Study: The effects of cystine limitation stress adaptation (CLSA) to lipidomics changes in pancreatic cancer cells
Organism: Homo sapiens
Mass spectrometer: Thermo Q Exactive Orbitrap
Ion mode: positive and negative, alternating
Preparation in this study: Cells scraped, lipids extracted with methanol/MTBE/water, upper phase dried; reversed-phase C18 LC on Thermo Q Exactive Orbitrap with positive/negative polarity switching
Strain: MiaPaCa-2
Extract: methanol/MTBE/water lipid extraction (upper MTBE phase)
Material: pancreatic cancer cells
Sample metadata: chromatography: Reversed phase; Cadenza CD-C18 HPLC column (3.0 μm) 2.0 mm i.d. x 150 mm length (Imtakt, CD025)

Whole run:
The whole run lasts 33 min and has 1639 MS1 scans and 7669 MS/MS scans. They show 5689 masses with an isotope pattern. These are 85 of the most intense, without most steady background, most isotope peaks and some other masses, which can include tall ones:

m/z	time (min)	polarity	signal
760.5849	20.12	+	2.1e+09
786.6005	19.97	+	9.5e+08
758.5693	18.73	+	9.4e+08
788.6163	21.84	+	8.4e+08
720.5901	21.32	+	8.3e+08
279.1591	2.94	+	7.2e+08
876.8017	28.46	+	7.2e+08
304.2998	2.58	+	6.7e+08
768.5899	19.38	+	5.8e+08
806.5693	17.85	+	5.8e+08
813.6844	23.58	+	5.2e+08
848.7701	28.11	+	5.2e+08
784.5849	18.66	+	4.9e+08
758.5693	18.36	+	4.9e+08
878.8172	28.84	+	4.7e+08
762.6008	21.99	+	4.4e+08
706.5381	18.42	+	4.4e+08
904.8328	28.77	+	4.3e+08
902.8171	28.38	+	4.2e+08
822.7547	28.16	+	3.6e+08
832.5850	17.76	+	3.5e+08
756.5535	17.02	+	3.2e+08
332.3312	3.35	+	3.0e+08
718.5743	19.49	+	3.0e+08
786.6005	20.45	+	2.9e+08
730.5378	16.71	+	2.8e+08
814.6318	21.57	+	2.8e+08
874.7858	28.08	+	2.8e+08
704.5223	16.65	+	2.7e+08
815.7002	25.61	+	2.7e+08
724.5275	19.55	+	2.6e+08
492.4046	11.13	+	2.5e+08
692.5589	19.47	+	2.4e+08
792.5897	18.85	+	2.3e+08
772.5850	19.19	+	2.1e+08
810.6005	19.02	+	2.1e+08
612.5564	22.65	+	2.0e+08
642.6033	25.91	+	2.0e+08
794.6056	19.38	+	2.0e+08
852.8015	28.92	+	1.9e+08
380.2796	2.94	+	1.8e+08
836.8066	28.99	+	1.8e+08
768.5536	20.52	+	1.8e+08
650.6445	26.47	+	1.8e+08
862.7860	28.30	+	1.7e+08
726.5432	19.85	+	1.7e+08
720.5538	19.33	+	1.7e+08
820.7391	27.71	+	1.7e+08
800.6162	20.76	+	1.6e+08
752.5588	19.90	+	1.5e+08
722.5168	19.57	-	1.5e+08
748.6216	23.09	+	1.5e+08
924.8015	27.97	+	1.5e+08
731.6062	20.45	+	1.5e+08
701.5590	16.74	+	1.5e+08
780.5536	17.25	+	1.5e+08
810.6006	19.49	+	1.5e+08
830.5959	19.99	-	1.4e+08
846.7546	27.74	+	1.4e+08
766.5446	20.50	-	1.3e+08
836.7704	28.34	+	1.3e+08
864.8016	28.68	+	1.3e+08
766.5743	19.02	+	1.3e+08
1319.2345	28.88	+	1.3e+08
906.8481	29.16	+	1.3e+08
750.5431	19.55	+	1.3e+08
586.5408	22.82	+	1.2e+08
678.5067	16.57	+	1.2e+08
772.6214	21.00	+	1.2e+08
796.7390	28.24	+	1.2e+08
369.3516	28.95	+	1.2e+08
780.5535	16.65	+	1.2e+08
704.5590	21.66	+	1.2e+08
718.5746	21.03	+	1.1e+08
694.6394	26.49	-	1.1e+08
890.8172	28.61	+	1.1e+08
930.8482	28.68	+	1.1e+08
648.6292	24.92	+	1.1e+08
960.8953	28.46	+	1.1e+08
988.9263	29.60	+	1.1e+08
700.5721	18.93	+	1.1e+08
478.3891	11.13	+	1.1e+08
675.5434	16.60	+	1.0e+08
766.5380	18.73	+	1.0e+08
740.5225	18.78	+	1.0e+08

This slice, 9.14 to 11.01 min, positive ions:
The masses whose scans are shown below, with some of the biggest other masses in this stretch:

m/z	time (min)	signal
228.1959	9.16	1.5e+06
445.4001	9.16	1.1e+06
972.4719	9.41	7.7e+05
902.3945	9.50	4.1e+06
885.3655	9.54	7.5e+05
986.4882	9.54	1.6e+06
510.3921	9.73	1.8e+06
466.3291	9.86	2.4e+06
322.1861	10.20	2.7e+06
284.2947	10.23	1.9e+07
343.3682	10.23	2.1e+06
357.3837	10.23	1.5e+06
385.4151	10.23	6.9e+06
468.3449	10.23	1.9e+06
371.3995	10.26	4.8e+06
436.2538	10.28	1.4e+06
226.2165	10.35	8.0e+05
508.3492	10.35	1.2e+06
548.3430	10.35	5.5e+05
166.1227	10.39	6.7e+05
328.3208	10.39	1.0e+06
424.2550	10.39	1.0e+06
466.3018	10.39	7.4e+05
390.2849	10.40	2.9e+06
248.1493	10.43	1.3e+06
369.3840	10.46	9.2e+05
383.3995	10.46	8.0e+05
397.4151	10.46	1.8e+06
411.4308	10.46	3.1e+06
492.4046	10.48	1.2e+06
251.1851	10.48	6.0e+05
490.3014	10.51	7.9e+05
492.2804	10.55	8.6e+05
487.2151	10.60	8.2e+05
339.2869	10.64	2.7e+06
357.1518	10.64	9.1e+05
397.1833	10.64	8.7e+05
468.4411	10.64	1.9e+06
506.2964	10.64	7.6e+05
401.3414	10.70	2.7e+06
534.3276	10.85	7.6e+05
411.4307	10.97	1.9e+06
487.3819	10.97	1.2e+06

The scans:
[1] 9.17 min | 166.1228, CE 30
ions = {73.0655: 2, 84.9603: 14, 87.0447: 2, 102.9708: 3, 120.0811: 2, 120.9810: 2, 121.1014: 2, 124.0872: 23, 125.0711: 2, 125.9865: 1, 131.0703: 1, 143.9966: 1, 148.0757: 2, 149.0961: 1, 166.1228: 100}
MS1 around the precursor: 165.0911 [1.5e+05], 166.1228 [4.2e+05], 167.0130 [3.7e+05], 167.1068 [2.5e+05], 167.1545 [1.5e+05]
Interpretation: Best ion formula, uncertain: C10H16NO+. This spectrum alone may not be enough to confirm it.

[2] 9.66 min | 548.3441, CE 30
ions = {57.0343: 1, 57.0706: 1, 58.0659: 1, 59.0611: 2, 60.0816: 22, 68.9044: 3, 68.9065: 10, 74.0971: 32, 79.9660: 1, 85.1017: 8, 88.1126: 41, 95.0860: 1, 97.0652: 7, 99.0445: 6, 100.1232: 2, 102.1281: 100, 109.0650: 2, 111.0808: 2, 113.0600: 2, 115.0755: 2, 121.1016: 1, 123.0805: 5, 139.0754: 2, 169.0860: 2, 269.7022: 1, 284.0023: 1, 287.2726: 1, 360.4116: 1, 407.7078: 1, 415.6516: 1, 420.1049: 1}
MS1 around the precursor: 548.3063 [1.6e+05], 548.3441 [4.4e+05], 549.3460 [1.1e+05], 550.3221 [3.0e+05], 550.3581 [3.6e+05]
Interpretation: Candidate ion formulas, none certain: C27H50NO10+, score 0.68. If C27H50NO10+: fragments: 123.0805 C8H11O+, 99.0445 C5H7O2+, 97.0652 C6H9O+, 85.1017 C6H13+. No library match.

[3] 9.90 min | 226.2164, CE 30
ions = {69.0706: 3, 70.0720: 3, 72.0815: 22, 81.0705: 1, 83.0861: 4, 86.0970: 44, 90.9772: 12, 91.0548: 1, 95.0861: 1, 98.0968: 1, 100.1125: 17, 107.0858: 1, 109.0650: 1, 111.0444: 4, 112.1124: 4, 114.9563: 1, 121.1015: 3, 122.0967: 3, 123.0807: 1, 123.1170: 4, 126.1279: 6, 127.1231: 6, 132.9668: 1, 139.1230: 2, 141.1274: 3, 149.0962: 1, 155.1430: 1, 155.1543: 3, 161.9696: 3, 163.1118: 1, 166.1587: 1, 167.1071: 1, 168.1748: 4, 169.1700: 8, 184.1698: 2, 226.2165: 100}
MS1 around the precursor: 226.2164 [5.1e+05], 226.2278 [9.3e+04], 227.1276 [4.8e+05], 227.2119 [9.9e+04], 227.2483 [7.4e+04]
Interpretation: C14H28NO+; most likely C14H27NO as [M+H]+. No structure assigned. Confidence 0.72.
Annotated peaks: 69.0706 = C5H9+ (C9H19NO lost); 72.0815 = C4H10N+ (C10H18O lost); 83.0861 = C6H11+ (C8H17NO lost); 86.0970 = C5H12N+ (C9H16O lost); 100.1125 = C6H14N+ (C8H14O lost); 112.1124 = C7H14N+ (C7H14O lost); 121.1015 = C9H13+; 122.0967 = C8H12N+; 123.1170 = C9H15+ (C5H13NO lost); 126.1279 = C8H16N+ (C6H12O lost); 141.1274 = C9H17O+ (C5H11N lost); 168.1748 = C11H22N+ (C3H6O lost); 226.2165 = C14H28NO+ (precursor)

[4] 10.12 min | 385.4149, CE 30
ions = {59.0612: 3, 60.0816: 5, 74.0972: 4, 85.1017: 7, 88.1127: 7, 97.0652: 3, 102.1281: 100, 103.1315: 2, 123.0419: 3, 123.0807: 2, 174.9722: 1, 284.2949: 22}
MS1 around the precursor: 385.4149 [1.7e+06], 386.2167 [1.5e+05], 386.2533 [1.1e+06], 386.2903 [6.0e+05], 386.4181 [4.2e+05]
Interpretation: Best ion formula, uncertain: C24H53N2O+. Confidence 0.55.
Annotated peaks: 60.0816 = C3H10N+; 74.0972 = C4H12N+; 85.1017 = C6H13+; 88.1127 = C5H14N+; 102.1281 = C6H16N+; 284.2949 = C18H38NO+ (C6H15N lost)

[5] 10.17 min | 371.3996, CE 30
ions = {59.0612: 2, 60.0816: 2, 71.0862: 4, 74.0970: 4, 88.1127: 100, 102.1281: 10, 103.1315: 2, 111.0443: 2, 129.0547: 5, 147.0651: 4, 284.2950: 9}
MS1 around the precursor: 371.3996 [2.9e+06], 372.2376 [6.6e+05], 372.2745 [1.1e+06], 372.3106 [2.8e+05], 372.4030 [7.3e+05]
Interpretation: Candidate ion formulas, none certain: C23H51N2O+, score 0.84. Top candidate: [M+H]+ of C23H50N2O. If C23H51N2O+: assigned product ions: 284.2950 C18H38NO+, 102.1281 C6H16N+, 88.1127 C5H14N+. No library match.

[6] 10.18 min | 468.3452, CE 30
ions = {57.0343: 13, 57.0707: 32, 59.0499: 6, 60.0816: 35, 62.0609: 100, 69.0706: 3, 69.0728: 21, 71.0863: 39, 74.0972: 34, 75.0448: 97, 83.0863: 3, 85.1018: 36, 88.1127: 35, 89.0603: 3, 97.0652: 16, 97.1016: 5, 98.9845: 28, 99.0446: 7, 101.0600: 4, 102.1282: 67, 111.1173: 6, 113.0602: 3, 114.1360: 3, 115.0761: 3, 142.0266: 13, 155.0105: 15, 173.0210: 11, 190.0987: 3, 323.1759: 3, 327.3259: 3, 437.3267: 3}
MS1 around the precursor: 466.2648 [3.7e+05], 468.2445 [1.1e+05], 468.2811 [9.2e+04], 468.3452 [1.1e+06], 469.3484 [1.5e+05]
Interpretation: Probably LPE O-18:0, C23H50NO6P, as [M+H]+. Confidence 0.77.
Annotated peaks: 57.0343 = C3H5O+; 57.0707 = C4H9+; 59.0499 = C3H7O+; 60.0816 = C3H10N+; 62.0609 = C2H8NO+; 71.0863 = C5H11+; 74.0972 = C4H12N+; 75.0448 = C3H7O2+; 85.1018 = C6H13+; 88.1127 = C5H14N+; 97.0652 = C6H9O+; 97.1016 = C7H13+; 98.9845 = H4O4P+; 99.0446 = C5H7O2+; 101.0600 = C5H9O2+; 102.1282 = C6H16N+; 111.1173 = C8H15+; 142.0266 = C2H9NO4P+; 155.0105 = C3H8O5P+; 173.0210 = C3H10O6P+

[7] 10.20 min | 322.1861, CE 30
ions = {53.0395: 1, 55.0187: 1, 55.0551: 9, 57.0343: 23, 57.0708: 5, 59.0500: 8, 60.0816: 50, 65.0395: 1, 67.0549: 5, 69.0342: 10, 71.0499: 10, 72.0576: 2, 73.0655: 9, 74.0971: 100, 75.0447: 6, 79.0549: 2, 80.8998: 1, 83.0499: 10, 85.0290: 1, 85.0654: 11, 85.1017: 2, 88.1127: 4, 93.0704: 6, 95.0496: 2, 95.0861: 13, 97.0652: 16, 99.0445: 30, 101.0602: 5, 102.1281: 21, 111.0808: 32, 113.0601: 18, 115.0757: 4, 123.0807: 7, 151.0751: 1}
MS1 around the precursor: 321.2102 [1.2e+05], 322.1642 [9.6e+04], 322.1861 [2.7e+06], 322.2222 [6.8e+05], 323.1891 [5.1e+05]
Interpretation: Best ion formula, uncertain: C14H28NO7+. Confidence 0.76.
Annotated peaks: 55.0551 = C4H7+; 57.0343 = C3H5O+; 57.0708 = C4H9+; 59.0500 = C3H7O+; 67.0549 = C5H7+; 69.0342 = C4H5O+; 71.0499 = C4H7O+; 73.0655 = C4H9O+; 75.0447 = C3H7O2+; 83.0499 = C5H7O+; 85.0654 = C5H9O+; 93.0704 = C7H9+; 95.0861 = C7H11+; 97.0652 = C6H9O+; 99.0445 = C5H7O2+; 101.0602 = C5H9O2+; 111.0808 = C7H11O+; 113.0601 = C6H9O2+; 115.0757 = C6H11O2+; 123.0807 = C8H11O+

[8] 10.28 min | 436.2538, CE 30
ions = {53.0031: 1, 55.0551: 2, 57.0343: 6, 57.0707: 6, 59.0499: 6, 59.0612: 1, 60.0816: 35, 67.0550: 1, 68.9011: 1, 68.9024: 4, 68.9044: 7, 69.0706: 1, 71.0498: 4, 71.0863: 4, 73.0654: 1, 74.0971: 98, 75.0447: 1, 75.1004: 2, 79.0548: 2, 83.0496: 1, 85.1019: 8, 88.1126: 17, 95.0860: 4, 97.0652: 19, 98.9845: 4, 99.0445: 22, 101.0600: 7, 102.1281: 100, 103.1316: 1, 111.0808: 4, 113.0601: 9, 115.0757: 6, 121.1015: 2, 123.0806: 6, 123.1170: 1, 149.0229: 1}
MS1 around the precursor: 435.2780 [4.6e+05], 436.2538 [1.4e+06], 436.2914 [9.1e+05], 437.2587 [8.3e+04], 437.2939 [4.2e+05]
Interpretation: Best ion formula, uncertain: C20H38NO9+. This spectrum alone may not be enough to confirm it. Confidence 0.63.
Annotated peaks: 57.0343 = C3H5O+; 57.0707 = C4H9+; 59.0499 = C3H7O+; 85.1019 = C6H13+; 95.0860 = C7H11+; 97.0652 = C6H9O+; 99.0445 = C5H7O2+; 101.0600 = C5H9O2+; 111.0808 = C7H11O+; 113.0601 = C6H9O2+; 115.0757 = C6H11O2+; 123.0806 = C8H11O+

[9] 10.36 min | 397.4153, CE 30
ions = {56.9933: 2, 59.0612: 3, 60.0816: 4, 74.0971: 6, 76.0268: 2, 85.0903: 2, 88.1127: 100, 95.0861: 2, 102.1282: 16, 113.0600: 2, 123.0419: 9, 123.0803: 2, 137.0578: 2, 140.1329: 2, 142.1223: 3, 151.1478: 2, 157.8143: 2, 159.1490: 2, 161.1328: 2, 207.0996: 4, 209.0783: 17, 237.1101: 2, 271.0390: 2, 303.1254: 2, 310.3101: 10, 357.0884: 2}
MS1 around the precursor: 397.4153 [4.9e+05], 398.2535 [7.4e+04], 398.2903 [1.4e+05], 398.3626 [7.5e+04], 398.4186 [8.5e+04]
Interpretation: Best ion formula, uncertain: C25H53N2O+. Confidence 0.70. Likely class: Fatty Acyls.
Annotated peaks: 60.0816 = C3H10N+; 74.0971 = C4H12N+; 88.1127 = C5H14N+; 102.1282 = C6H16N+; 310.3101 = C20H40NO+ (C5H13N lost)

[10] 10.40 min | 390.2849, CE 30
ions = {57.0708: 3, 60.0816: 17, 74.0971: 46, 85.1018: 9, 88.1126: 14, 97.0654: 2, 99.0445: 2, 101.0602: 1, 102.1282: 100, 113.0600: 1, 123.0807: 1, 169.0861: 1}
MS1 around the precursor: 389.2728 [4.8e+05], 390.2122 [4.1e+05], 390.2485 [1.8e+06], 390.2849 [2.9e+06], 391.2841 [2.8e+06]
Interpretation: Formula only (level 4): ion C20H40NO6+; adduct uncertain.
Annotated peaks: 60.0816 = C3H10N+; 74.0971 = C4H12N+; 85.1018 = C6H13+; 88.1126 = C5H14N+; 102.1282 = C6H16N+

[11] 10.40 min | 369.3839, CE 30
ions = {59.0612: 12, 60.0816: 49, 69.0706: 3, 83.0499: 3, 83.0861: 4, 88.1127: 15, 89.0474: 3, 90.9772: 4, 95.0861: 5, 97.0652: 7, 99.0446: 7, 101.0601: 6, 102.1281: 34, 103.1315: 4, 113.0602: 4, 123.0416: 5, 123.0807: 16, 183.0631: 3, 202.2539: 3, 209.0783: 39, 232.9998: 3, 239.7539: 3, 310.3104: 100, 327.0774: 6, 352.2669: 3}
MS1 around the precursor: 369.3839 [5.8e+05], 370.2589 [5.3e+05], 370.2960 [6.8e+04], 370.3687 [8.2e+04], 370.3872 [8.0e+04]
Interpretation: C23H49N2O+; most likely C23H49N2O as [M]+. No structure assigned. Confidence 0.85. Likely class: Fatty Acyls.
Structure candidates for C23H49N2O [M]+, most likely first: 3-(heptadecanoylamino)propyl-trimethylazanium, CCCCCCCCCCCCCCCCC(=O)NCCC[N+](C)(C)C (14%); trimethyl-[2-(octadecanoylamino)ethyl]azanium, CCCCCCCCCCCCCCCCCC(=O)NCC[N+](C)(C)C (5%); something else (81%)
Annotated peaks: 59.0612 = C2H7N2+; 60.0816 = C3H10N+; 83.0861 = C6H11+; 88.1127 = C5H14N+; 95.0861 = C7H11+; 97.0652 = C6H9O+; 102.1281 = C6H16N+; 123.0807 = C8H11O+; 310.3104 = C20H40NO+ (C3H9N lost)

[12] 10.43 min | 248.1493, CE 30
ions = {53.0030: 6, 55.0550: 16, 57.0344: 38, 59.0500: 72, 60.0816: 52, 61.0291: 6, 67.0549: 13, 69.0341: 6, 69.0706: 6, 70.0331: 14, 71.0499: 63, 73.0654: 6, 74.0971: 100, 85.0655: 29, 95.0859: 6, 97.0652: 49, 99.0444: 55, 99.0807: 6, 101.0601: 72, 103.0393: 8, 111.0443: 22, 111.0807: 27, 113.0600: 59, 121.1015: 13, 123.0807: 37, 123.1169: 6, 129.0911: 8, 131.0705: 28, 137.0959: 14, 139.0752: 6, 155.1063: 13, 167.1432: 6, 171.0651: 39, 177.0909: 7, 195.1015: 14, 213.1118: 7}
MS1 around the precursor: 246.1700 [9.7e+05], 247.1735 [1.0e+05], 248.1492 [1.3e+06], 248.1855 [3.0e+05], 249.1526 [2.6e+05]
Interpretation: Best ion formula, uncertain: C11H22NO5+. Confidence 0.87.
Annotated peaks: 53.0030 = C3HO+; 55.0550 = C4H7+ (C7H15NO5 lost); 57.0344 = C3H5O+ (C8H17NO4 lost); 59.0500 = C3H7O+ (C8H15NO4 lost); 61.0291 = C2H5O2+ (C9H17NO3 lost); 67.0549 = C5H7+ (C6H15NO5 lost); 69.0341 = C4H5O+ (C7H17NO4 lost); 69.0706 = C5H9+ (C6H13NO5 lost); 71.0499 = C4H7O+ (C7H15NO4 lost); 73.0654 = C4H9O+ (C7H13NO4 lost); 85.0655 = C5H9O+ (C6H13NO4 lost); 95.0859 = C7H11+ (C4H11NO5 lost); 97.0652 = C6H9O+ (C5H13NO4 lost); 99.0444 = C5H7O2+ (C6H15NO3 lost); 99.0807 = C6H11O+ (C5H11NO4 lost); 101.0601 = C5H9O2+ (C6H13NO3 lost); 103.0393 = C4H7O3+ (C7H15NO2 lost); 111.0443 = C6H7O2+; 111.0807 = C7H11O+ (C4H11NO4 lost); 113.0600 = C6H9O2+ (C5H13NO3 lost); 121.1015 = C9H13+; 123.0807 = C8H11O+; 123.1169 = C9H15+ (C2H7NO5 lost); 129.0911 = C7H13O2+ (C4H9NO3 lost); 131.0705 = C6H11O3+ (C5H11NO2 lost); 137.0959 = C9H13O+; 139.0752 = C8H11O2+; 155.1063 = C9H15O2+ (C2H7NO3 lost); 171.0651 = C8H11O4+; 177.0909 = C11H13O2+; 195.1015 = C11H15O3+ (2 H2O + NH3 lost); 213.1118 = C11H17O4+ (H2O + NH3 lost)

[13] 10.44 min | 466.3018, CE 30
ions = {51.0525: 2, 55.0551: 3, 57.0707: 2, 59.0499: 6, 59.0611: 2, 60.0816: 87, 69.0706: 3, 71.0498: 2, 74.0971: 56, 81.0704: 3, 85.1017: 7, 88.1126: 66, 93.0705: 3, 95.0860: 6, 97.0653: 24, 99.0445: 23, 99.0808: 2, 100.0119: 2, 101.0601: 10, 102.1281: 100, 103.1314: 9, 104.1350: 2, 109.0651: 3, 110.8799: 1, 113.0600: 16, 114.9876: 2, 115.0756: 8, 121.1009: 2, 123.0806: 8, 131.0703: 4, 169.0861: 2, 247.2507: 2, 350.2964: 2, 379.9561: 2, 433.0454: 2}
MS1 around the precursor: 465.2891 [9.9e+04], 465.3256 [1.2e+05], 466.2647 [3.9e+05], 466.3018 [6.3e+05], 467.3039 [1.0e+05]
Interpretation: Candidate ion formulas, none certain: C22H44NO9+, score 0.84. If C22H44NO9+: assigned ions: 123.0806 C8H11O+, 115.0756 C6H11O2+, 113.0600 C6H9O2+, 101.0601 C5H9O2+, 99.0445 C5H7O2+, 97.0653 C6H9O+, 95.0860 C7H11+, 85.1017 C6H13+, 59.0499 C3H7O+. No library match.

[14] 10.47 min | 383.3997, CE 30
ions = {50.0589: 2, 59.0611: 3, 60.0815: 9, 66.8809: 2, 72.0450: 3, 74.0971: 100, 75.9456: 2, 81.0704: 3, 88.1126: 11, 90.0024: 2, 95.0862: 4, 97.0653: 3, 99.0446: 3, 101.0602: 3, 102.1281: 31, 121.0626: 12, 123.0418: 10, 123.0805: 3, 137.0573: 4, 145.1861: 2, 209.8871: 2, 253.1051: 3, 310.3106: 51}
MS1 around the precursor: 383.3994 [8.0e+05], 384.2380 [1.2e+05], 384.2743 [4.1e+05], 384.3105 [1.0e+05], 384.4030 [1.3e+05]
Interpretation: Best ion formula, uncertain: C24H51N2O+. Confidence 0.60.
Annotated peaks: 60.0815 = C3H10N+; 74.0971 = C4H12N+; 88.1126 = C5H14N+; 95.0862 = C7H11+; 102.1281 = C6H16N+; 310.3106 = C20H40NO+ (C4H11N lost)

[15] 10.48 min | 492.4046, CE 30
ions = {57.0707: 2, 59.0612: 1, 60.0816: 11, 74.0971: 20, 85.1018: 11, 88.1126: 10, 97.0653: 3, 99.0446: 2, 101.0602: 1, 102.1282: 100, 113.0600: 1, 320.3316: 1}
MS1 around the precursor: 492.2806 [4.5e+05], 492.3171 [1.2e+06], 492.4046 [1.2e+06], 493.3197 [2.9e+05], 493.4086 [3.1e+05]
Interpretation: Best ion formula, uncertain: C30H54NO4+. Confidence 0.81. The spectrum may be mixed.
Annotated peaks: 85.1018 = C6H13+

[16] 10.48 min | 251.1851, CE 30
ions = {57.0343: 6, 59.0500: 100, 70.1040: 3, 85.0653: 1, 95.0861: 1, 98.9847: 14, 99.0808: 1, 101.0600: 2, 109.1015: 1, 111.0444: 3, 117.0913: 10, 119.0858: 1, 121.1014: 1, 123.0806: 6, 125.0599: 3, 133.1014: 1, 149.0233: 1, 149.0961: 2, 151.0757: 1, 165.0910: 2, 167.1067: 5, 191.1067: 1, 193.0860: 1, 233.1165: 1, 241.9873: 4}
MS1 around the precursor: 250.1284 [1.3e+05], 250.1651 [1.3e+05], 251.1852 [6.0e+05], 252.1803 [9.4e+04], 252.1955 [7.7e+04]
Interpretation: [M+H]+ of C12H26O5; a weak lead is Tetrapropylene glycol, CC(O)COC(C)COC(C)COC(C)CO or something close to it. Confidence 0.51. Likely class: Organooxygen compounds.
Structure candidates for C12H26O5 [M+H]+, most likely first: Tetrapropylene glycol, CC(O)COC(C)COC(C)COC(C)CO (32%); CC(O)COCC(C)OC(C)COCC(C)O (7%); 1-[2-[2-(2-hydroxypropoxy)propoxy]propoxy]propan-2-ol, CC(O)COCC(C)OCC(C)OCC(C)O (6%); 3-[3-[3-(3-hydroxypropoxy)propoxy]propoxy]propan-1-ol, OCCCOCCCOCCCOCCCO (4%); something else (51%)
Annotated peaks: 57.0343 = C3H5O+; 59.0500 = C3H7O+ (C9H20O4 lost); 117.0913 = C6H13O2+ (C6H14O3 lost); 123.0806 = C8H11O+; 167.1067 = C10H15O2+

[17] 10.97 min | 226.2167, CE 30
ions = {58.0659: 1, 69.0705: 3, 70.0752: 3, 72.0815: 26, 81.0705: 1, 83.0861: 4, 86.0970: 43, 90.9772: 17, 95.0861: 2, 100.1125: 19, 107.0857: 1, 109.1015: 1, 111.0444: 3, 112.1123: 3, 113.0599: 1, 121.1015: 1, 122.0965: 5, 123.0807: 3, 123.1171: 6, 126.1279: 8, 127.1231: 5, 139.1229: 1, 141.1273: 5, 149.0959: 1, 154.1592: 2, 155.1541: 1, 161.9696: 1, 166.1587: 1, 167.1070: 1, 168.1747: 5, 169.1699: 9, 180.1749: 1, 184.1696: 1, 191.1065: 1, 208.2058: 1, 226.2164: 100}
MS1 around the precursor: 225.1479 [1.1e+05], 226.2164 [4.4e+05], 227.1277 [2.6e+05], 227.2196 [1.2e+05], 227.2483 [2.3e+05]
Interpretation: The ion is C14H28NO+. Confidence 0.99.
Annotated peaks: 69.0705 = C5H9+ (C9H19NO lost); 72.0815 = C4H10N+ (C10H18O lost); 83.0861 = C6H11+ (C8H17NO lost); 86.0970 = C5H12N+ (C9H16O lost); 95.0861 = C7H11+ (C7H17NO lost); 100.1125 = C6H14N+ (C8H14O lost); 112.1123 = C7H14N+ (C7H14O lost); 122.0965 = C8H12N+; 123.0807 = C8H11O+; 123.1171 = C9H15+ (C5H13NO lost); 126.1279 = C8H16N+ (C6H12O lost); 141.1273 = C9H17O+ (C5H11N lost); 154.1592 = C10H20N+ (C4H8O lost); 168.1747 = C11H22N+ (C3H6O lost); 226.2164 = C14H28NO+ (precursor)

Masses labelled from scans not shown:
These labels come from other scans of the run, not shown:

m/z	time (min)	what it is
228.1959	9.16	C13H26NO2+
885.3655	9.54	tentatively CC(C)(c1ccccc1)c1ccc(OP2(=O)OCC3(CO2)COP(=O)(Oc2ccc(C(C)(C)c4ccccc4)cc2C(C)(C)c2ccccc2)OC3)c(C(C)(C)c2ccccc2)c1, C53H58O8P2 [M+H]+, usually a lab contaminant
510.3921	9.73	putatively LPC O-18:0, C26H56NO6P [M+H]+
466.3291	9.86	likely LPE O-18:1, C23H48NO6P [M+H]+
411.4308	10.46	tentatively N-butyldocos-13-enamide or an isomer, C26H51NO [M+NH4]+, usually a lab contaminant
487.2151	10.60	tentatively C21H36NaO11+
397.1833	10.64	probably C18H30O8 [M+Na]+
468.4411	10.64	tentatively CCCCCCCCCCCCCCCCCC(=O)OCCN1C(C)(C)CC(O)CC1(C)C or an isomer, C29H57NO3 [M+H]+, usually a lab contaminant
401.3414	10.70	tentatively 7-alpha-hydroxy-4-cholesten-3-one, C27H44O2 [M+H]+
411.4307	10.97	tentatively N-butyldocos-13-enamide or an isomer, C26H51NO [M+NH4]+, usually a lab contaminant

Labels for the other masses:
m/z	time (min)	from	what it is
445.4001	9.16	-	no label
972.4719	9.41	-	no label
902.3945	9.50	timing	probably [M+NH4]+ of the molecule that gives 885.3655 (C53H58O8P2), usually a lab contaminant
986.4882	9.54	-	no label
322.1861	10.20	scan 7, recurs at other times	tentatively C14H28NO7+ (perhaps background, or a peak's tail)
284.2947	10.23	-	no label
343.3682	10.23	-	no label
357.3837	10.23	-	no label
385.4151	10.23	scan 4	tentatively C24H53N2O+
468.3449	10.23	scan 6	likely LPE O-18:0, C23H50NO6P [M+H]+
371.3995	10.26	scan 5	no label
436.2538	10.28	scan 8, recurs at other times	tentatively C20H38NO9+ (perhaps background, or a peak's tail)
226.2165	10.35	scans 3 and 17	probably C14H27NO [M+H]+
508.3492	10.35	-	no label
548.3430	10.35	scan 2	no label
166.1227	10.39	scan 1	tentatively C10H16NO+
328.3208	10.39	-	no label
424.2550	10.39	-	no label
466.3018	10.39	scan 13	no label
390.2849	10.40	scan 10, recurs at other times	C20H40NO6+ (perhaps background, or a peak's tail)
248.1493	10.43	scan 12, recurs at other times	tentatively C11H22NO5+ (perhaps background, or a peak's tail)
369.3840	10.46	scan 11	probably C23H49N2O [M]+
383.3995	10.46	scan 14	tentatively C24H51N2O+
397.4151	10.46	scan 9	tentatively C25H53N2O+
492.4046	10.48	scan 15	tentatively C30H54NO4+ (the spectrum may be mixed)
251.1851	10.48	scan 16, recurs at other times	tentatively Tetrapropylene glycol or an isomer, C12H26O5 [M+H]+, usually a lab contaminant (perhaps background, or a peak's tail)
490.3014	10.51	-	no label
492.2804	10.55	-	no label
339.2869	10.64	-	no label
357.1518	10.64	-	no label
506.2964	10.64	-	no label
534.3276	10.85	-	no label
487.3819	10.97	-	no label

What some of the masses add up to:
- At 9.54 min, 2 masses probably come from one molecule, tentatively CC(C)(c1ccccc1)c1ccc(OP2(=O)OCC3(CO2)COP(=O)(Oc2ccc(C(C)(C)c4ccccc4)cc2C(C)(C)c2ccccc2)OC3)c(C(C)(C)c2ccccc2)c1 (C53H58O8P2), usually a lab contaminant: 885.3655 [M+H]+ and 902.3945 [M+NH4]+.